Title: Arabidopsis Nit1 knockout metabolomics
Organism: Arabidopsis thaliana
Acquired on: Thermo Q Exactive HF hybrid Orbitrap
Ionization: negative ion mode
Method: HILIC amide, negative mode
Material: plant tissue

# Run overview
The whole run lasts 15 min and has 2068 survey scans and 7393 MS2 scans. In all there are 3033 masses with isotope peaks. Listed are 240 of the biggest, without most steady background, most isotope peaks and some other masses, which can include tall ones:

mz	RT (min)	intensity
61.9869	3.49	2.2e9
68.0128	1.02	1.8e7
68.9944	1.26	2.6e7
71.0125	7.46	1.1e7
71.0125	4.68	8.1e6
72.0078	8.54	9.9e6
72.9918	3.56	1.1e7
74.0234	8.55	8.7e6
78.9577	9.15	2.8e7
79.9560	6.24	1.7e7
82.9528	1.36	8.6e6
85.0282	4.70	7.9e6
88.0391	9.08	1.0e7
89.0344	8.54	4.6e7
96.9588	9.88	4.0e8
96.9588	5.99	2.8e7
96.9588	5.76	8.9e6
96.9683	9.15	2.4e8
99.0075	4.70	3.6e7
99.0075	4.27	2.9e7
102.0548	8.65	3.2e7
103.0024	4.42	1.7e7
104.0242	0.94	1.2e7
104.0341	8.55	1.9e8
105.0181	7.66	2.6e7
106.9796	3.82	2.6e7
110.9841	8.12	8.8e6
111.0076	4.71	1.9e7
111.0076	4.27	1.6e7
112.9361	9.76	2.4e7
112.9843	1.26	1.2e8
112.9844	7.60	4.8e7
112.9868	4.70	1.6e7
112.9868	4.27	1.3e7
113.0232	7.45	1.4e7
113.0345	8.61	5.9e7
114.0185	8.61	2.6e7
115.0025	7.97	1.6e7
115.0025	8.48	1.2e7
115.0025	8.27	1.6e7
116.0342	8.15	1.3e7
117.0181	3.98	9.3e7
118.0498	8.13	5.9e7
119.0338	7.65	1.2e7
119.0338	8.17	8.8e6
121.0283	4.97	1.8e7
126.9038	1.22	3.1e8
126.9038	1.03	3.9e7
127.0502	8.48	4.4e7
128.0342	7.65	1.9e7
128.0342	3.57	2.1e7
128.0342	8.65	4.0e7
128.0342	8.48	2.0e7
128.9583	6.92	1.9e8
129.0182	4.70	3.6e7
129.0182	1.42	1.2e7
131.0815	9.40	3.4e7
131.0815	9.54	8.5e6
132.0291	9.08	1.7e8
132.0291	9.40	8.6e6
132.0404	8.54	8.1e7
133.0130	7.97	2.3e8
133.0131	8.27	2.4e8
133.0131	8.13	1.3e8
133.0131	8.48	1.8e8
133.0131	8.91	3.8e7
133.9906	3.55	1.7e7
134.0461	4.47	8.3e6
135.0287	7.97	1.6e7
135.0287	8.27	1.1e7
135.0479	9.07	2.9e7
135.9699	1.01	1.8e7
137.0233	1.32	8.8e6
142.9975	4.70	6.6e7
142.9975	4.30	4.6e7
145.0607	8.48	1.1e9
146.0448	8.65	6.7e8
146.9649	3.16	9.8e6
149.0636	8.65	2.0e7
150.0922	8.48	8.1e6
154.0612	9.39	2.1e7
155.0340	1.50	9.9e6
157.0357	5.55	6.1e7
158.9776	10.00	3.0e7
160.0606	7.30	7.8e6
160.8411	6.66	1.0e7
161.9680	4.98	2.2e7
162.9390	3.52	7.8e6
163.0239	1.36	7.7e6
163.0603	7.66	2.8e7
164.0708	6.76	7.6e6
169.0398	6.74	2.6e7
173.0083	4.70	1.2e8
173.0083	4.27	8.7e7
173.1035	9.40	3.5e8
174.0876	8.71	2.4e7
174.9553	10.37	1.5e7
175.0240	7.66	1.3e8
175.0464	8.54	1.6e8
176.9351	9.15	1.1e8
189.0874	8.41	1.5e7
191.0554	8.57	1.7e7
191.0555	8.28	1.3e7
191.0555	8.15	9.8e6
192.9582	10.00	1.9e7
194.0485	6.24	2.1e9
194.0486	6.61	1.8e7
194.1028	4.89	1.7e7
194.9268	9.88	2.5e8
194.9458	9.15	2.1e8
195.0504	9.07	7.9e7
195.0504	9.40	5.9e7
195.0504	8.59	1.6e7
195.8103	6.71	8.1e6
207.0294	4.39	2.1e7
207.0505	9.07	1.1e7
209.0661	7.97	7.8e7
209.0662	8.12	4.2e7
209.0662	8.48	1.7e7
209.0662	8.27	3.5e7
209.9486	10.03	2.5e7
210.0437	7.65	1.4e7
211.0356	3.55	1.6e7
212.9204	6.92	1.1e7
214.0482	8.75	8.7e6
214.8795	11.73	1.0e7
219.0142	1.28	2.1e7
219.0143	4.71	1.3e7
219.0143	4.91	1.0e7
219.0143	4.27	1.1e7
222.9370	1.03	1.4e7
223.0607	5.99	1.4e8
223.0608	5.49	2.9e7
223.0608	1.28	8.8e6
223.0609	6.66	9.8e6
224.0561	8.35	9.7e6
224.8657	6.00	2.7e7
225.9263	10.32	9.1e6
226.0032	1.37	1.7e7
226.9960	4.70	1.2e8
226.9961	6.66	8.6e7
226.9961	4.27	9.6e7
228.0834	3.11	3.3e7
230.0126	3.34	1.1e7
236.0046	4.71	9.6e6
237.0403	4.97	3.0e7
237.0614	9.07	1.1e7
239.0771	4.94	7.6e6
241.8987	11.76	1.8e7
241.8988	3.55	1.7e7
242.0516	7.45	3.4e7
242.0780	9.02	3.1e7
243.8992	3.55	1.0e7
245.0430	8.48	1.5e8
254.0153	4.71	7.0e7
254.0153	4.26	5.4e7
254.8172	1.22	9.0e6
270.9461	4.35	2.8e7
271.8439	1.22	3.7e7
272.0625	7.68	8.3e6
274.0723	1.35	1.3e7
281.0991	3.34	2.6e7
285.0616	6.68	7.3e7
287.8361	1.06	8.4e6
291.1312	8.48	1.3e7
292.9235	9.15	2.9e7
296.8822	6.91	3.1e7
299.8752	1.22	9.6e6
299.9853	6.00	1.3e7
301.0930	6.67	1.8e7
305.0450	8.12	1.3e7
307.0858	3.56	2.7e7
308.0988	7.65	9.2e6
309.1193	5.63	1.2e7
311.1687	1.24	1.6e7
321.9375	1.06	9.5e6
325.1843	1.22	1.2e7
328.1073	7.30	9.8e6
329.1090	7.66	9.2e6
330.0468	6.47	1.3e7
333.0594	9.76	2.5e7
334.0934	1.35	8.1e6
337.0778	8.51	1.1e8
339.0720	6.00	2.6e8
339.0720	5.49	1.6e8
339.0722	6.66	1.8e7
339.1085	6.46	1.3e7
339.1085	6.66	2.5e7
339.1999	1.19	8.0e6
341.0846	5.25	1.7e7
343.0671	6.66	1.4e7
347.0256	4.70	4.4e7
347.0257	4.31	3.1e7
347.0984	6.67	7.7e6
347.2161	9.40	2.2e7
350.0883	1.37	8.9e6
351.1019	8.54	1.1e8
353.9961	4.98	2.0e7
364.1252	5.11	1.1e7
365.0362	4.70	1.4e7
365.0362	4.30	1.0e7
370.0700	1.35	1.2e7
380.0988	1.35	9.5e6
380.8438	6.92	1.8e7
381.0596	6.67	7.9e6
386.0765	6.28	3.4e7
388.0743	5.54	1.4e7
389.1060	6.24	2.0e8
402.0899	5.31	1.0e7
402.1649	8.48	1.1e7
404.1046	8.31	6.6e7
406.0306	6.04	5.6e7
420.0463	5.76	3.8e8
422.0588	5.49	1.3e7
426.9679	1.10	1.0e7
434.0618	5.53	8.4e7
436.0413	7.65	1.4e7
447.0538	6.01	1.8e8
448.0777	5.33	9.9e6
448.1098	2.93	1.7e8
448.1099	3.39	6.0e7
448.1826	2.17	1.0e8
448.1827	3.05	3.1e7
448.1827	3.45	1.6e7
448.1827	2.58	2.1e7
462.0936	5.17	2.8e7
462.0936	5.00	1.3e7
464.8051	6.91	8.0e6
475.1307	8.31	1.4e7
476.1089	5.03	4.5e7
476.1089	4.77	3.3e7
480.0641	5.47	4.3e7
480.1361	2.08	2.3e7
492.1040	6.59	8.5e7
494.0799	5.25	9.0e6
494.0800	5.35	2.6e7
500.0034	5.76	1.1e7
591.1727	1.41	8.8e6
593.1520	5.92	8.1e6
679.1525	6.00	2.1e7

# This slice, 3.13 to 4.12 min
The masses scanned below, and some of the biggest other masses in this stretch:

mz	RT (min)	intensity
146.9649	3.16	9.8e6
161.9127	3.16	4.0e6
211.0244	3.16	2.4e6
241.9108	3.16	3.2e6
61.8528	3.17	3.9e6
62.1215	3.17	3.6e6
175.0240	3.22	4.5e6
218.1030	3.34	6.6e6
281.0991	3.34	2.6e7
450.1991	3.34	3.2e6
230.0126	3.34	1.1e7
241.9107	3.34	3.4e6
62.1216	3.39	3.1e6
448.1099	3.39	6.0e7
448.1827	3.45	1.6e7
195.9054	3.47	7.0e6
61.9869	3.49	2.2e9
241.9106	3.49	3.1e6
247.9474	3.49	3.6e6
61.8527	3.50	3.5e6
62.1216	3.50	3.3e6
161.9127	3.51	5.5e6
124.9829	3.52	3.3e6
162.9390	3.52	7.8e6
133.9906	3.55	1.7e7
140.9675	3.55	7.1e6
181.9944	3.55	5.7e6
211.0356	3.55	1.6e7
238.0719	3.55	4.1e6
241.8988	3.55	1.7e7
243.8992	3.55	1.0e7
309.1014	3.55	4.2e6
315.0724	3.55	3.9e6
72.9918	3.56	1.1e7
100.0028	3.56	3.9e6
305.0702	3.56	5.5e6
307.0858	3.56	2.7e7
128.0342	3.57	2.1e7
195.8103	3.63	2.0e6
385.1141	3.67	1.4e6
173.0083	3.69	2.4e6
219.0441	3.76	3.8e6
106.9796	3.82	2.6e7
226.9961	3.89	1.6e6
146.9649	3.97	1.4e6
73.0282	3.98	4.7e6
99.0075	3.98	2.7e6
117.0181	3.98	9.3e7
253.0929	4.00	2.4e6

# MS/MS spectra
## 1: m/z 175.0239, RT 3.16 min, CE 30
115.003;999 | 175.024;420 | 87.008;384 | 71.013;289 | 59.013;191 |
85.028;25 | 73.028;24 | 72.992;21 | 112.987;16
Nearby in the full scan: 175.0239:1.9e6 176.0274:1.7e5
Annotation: Putatively Ascorbic acid (C6H8O6, [M-H]-): O=C1OC(C(O)CO)C(O)=C1O Alternative with the same formula: OCC(O)c1oc(O)c(O)c1O.
Peaks:
- m/z 59.013 C2H3O2-
- m/z 71.013 C3H3O2-
- m/z 72.992 C2HO3-
- m/z 73.028 C3H5O2-
- m/z 85.028 C4H5O2- loss of C2H2O4
- m/z 87.008 C3H3O3- loss of C3H4O3
- m/z 112.987 C4HO4- loss of C2H6O2
- m/z 115.003 C4H3O4- loss of C2H4O2
- m/z 175.024 precursor

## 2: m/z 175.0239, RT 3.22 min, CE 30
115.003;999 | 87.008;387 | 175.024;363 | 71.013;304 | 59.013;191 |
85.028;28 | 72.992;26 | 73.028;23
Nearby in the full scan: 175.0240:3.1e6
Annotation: Level 2: Ascorbic acid | C6H8O6 | [M-H]- | O=C1OC(C(O)CO)C(O)=C1O Ambiguous: OCC(O)c1oc(O)c(O)c1O fits too.
Peaks:
- m/z 59.013 C2H3O2-
- m/z 71.013 C3H3O2-
- m/z 72.992 C2HO3-
- m/z 73.028 C3H5O2-
- m/z 85.028 C4H5O2- loss of C2H2O4
- m/z 87.008 C3H3O3- loss of C3H4O3
- m/z 115.003 C4H3O4- loss of C2H4O2
- m/z 175.024 precursor

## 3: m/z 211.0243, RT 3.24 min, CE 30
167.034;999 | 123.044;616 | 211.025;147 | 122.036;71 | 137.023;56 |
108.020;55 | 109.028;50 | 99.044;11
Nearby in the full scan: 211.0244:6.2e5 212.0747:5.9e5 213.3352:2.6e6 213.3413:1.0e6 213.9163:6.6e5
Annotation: Likely formula C9H8O6 ([M-H]-, ion C9H7O6-).
Ranked candidates for C9H8O6 [M-H]-:
- 4-(carboxymethyl)-2,5-dihydroxybenzoic acid, O=C(O)Cc1cc(O)c(C(=O)O)cc1O, p=35%
- O=C(O)C(C(=O)O)c1ccc(O)c(O)c1 (in silico), p=6%
- 2-(carboxymethyl)-4,5-dihydroxybenzoic acid, O=C(O)Cc1cc(O)c(O)cc1C(=O)O, p=5%
- not listed, p=54%
Peaks:
- m/z 109.028 C6H5O2-
- m/z 123.044 C7H7O2- loss of C2O4
- m/z 137.023 C7H5O3- loss of C2H2O3
- m/z 167.034 C8H7O4- loss of CO2
- m/z 211.025 precursor

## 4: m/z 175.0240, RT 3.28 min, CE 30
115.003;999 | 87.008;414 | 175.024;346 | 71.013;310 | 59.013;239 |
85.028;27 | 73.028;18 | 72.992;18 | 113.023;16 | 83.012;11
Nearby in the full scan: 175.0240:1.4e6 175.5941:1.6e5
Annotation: Level 2: Ascorbic acid | C6H8O6 | [M-H]- | O=C1OC(C(O)CO)C(O)=C1O Alternative with the same formula: OCC(O)c1oc(O)c(O)c1O.
Peaks:
- m/z 59.013 C2H3O2-
- m/z 71.013 C3H3O2-
- m/z 72.992 C2HO3-
- m/z 73.028 C3H5O2-
- m/z 83.012 C4H3O2- loss of C2H4O4
- m/z 85.028 C4H5O2- loss of C2H2O4
- m/z 87.008 C3H3O3- loss of C3H4O3
- m/z 113.023 C5H5O3- loss of CH2O3
- m/z 115.003 C4H3O4- loss of C2H4O2
- m/z 175.024 precursor

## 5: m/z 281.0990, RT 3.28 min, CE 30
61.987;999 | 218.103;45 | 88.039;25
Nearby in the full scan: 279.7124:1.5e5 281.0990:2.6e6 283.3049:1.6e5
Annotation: The ion is C9H17N2O8-.

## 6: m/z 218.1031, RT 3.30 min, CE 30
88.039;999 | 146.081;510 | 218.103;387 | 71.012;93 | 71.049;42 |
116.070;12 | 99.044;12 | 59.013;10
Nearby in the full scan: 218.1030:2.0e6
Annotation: Level 2: pantothenic acid | C9H17NO5 | [M-H]- | CC(C)(CO)C(O)C(=O)NCCC(=O)O.
Peaks:
- m/z 59.013 C2H3O2- acetate or sugar cross-ring ion
- m/z 71.012 C3H3O2-
- m/z 71.049 C4H7O- (piece *C(C)(C)CO)
- m/z 88.039 C3H6NO2-
- m/z 99.044 C5H7O2-
- m/z 116.070 C5H10NO2-
- m/z 146.081 C6H12NO3- (piece *NC(=O)C(O)C(C)(C)CO)
- m/z 218.103 precursor

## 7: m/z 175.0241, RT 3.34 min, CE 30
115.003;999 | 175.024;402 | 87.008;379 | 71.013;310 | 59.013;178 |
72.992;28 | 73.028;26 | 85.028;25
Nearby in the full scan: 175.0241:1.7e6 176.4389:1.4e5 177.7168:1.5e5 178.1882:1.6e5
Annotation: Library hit: Ascorbic acid; C6H8O6; [M-H]-; O=C1OC(C(O)CO)C(O)=C1O. The spectrum does not separate it from OCC(O)c1oc(O)c(O)c1O.
Peaks:
- m/z 59.013 C2H3O2-
- m/z 71.013 C3H3O2-
- m/z 72.992 C2HO3-
- m/z 73.028 C3H5O2-
- m/z 85.028 C4H5O2- loss of C2H2O4
- m/z 87.008 C3H3O3- loss of C3H4O3
- m/z 115.003 C4H3O4- loss of C2H4O2
- m/z 175.024 precursor

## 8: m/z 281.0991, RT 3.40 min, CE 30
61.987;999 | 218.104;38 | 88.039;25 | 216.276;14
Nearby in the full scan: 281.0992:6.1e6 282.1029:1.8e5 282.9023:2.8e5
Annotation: Appears at about the same time as scan 6, and the two masses fit one molecule, C9H17NO5, as [M-H]- there and [M+NO3]- here. So this ion is probably C9H17N2O8-.

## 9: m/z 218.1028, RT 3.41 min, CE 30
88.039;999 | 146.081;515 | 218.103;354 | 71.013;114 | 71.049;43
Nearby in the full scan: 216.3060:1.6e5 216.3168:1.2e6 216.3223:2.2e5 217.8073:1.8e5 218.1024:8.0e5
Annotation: pantothenic acid, CC(C)(CO)C(O)C(=O)NCCC(=O)O; C9H17NO5, [M-H]-. No standard was run.
Ranked candidates for C9H17NO5 [M-H]-:
- pantothenic acid, CC(C)(CO)C(O)C(=O)NCCC(=O)O, p=97%
- not listed, p=3%
Peaks:
- m/z 71.013 C3H3O2-
- m/z 71.049 C4H7O- (piece *C(C)(C)CO)
- m/z 88.039 C3H6NO2-
- m/z 146.081 C6H12NO3- (piece *NC(=O)C(O)C(C)(C)CO)
- m/z 218.103 precursor

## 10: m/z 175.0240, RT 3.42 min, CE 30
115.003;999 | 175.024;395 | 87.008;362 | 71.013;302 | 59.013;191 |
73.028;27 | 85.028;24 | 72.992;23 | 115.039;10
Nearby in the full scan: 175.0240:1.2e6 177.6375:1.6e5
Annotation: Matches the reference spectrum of Ascorbic acid. Formula C6H8O6, ion [M-H]-, structure O1C(=O)C(O)=C(O)C1C(O)CO. Alternative with the same formula: OCC(O)c1oc(O)c(O)c1O.
Peaks:
- m/z 59.013 C2H3O2-
- m/z 71.013 C3H3O2-
- m/z 72.992 C2HO3-
- m/z 73.028 C3H5O2-
- m/z 85.028 C4H5O2- loss of C2H2O4
- m/z 87.008 C3H3O3- loss of C3H4O3
- m/z 115.003 C4H3O4- loss of C2H4O2
- m/z 175.024 precursor

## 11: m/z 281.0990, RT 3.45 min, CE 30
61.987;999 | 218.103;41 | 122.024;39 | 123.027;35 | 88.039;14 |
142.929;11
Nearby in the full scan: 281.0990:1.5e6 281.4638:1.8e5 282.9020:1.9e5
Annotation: Appears at about the same time as scan 6, and together they fit one molecule, C9H17NO5, as [M-H]- there and [M+NO3]- here. So this ion is probably C9H17N2O8-.

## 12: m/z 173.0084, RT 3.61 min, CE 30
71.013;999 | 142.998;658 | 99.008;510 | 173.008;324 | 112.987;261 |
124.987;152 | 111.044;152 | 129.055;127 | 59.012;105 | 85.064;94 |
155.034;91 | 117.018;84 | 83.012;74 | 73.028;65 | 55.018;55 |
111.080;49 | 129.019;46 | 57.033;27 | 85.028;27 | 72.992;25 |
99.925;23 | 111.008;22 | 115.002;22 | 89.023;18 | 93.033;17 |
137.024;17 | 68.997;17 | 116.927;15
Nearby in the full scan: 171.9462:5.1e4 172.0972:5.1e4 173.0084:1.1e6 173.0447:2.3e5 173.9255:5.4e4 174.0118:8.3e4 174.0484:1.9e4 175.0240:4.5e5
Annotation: Putatively Dehydroascorbic acid (C6H6O6, [M-H]-): C1(=O)OC(C(O)CO)C(=O)C1=O.
Peaks:
- m/z 55.018 C3H3O-
- m/z 57.033 C3H5O-
- m/z 59.012 C2H3O2- acetate or sugar cross-ring ion
- m/z 68.997 C3HO2-
- m/z 71.013 C3H3O2-
- m/z 72.992 C2HO3-
- m/z 73.028 C3H5O2- loss of C3O4
- m/z 83.012 C4H3O2- loss of C2H2O4
- m/z 85.028 C4H5O2- loss of C2O4
- m/z 99.008 C4H3O3- loss of C2H2O3
- m/z 111.008 C5H3O3- loss of CH2O3
- m/z 112.987 C4HO4- (piece *C1OC(=O)C(=O)C1=O)
- m/z 115.002 C4H3O4- loss of C2H2O2
- m/z 129.019 C5H5O4- loss of CO2
- m/z 142.998 C5H3O5- loss of CH2O
- m/z 173.008 precursor

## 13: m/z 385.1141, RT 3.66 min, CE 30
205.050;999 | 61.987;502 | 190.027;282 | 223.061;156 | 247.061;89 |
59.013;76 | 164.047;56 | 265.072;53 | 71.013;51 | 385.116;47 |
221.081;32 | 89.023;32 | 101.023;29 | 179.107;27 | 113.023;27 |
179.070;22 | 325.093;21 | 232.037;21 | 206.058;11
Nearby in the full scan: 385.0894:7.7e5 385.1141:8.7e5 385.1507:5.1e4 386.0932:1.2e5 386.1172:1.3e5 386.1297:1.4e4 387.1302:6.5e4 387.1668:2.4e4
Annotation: The ion is C17H21O10-.
Peaks:
- m/z 59.013 C2H3O2-
- m/z 71.013 C3H3O2-
- m/z 190.027 C10H6O4-•
- m/z 205.050 C11H9O4-

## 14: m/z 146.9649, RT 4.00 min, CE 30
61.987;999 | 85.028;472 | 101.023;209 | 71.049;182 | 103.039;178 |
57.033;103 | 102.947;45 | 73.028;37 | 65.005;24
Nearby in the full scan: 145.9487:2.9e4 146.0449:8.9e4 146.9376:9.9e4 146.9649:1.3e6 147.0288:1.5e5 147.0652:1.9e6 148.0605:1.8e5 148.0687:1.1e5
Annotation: Reads as inorganic or metal-containing ion. A better scan would help confirm this. The spectrum may be mixed.

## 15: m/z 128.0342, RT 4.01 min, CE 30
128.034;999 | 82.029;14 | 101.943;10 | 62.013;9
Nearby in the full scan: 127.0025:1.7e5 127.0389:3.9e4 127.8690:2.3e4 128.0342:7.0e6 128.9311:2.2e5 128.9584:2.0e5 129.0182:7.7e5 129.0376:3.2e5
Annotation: Ion formula probably C5H6NO3-. A better scan would help confirm this.

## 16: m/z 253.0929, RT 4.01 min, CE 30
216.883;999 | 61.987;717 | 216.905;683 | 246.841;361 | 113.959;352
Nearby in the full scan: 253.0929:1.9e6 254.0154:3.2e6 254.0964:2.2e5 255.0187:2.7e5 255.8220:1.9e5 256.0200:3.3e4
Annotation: Ion formula probably C9H17O8-. A better scan would help confirm this. Some main peaks are unassigned, so the spectrum may be mixed.

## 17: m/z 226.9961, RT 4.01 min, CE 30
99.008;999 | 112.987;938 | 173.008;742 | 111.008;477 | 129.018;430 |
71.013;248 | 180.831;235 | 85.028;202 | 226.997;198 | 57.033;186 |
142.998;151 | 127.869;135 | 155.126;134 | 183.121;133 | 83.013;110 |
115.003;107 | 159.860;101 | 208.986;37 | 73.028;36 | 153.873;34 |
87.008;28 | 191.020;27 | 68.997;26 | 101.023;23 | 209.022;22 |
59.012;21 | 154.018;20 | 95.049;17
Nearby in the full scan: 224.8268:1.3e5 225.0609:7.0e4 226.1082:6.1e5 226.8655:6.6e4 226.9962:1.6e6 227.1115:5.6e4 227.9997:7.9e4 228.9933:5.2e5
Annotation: Likely formula C6H9ClO7 ([M-H]-, ion C6H8ClO7-).
Ranked candidates:
- O=C1OC(C(O)CO)C2(O)OC12O as [M+Cl]-, p=8%
- 5-[(1S)-1,2-dihydroxyethyl]-4-hydroperoxyoxolane-2,3-dione, O=C1OC(C(O)CO)C(OO)C1=O as [M+Cl]-, p=7%
- 5-[(1S)-1,2-dihydroxyethyl]-3,3-dihydroxyoxolane-2,4-dione, O=C1OC(C(O)CO)C(=O)C1(O)O as [M+Cl]-, p=6%
- O=C(O)C(O)C(O)C(Cl)C(O)C(=O)O as [M-H]- (in silico), p=4%
- not listed, p=75%
Peaks:
- m/z 57.033 C3H5O-
- m/z 71.013 C3H3O2-
- m/z 83.013 C4H3O2-
- m/z 85.028 C4H5O2-
- m/z 99.008 C4H3O3-
- m/z 111.008 C5H3O3-
- m/z 112.987 C4HO4-
- m/z 115.003 C4H3O4-
- m/z 129.018 C5H5O4- loss of CH3ClO3
- m/z 142.998 C5H3O5-
- m/z 173.008 C6H5O6-
- m/z 226.997 precursor

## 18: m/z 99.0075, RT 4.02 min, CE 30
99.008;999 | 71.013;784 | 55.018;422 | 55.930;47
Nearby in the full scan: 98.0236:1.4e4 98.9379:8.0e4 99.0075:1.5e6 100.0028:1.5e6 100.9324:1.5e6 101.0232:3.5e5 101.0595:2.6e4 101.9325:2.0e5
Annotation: Likely formula C4H4O3 ([M-H]-, ion C4H3O3-).
Ranked candidates for C4H4O3 [M-H]-:
- Succinic anhydride, O=C1CCC(=O)O1, p=15%
- not listed, p=85%
Peaks:
- m/z 55.018 C3H3O- loss of CO2
- m/z 71.013 C3H3O2- loss of CO
- m/z 99.008 precursor

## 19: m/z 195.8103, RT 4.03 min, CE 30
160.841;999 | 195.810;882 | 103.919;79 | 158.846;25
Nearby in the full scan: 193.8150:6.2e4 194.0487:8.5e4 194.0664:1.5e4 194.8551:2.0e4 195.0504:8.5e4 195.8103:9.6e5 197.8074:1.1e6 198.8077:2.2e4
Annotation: Reads as inorganic or metal-containing ion.

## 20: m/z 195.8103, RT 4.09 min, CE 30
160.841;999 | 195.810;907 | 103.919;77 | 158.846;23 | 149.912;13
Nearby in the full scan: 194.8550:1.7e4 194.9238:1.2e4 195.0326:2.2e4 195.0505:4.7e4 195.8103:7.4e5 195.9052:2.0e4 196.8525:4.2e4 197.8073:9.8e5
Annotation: Reads as inorganic or metal-containing ion.

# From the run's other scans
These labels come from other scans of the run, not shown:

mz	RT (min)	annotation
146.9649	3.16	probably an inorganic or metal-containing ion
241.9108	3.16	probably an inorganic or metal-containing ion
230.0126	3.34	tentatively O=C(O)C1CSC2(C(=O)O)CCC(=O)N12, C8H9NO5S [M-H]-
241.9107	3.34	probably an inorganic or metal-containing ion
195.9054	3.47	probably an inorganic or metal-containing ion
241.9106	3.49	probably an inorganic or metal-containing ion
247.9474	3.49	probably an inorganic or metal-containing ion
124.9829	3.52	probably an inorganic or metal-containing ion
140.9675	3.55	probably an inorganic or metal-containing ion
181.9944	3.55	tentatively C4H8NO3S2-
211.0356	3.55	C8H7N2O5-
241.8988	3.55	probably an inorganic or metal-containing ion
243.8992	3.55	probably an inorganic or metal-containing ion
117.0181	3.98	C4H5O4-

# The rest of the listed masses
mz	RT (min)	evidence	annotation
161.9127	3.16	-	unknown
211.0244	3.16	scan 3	probably C9H8O6 [M-H]-
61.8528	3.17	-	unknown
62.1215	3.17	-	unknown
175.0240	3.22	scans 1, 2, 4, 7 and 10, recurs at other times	putatively Ascorbic acid or an isomer, C6H8O6 [M-H]- (perhaps background, or a peak's tail)
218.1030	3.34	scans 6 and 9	putatively pantothenic acid, C9H17NO5 [M-H]-
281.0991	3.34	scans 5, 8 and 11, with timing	probably [M+NO3]- of the molecule that gives 218.1030 (putatively pantothenic acid)
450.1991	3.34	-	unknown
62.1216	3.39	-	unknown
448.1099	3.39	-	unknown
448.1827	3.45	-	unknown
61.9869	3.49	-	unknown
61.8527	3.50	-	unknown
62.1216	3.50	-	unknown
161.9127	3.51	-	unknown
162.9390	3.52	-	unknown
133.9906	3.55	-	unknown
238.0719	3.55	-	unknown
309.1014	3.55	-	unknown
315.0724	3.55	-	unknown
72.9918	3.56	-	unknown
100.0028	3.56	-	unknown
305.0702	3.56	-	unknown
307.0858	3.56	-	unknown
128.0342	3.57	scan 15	tentatively C5H6NO3-
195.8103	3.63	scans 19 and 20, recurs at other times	probably an inorganic or metal-containing ion (perhaps background, or a peak's tail)
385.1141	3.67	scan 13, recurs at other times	C17H21O10- (perhaps background, or a peak's tail)
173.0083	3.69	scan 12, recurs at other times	putatively Dehydroascorbic acid, C6H6O6 [M-H]- (perhaps background, or a peak's tail)
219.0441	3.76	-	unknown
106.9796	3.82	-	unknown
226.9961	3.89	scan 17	probably C6H9ClO7 [M-H]-
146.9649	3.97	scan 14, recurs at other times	probably an inorganic or metal-containing ion (perhaps background, or a peak's tail)
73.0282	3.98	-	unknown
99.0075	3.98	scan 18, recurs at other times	probably C4H4O3 [M-H]- (perhaps background, or a peak's tail)
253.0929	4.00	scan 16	tentatively C9H17O8- (the spectrum may be mixed)

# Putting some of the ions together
- At 3.34 min, 2 masses probably come from one molecule, putatively pantothenic acid (C9H17NO5): 218.1030 [M-H]- and 281.0991 [M+NO3]-.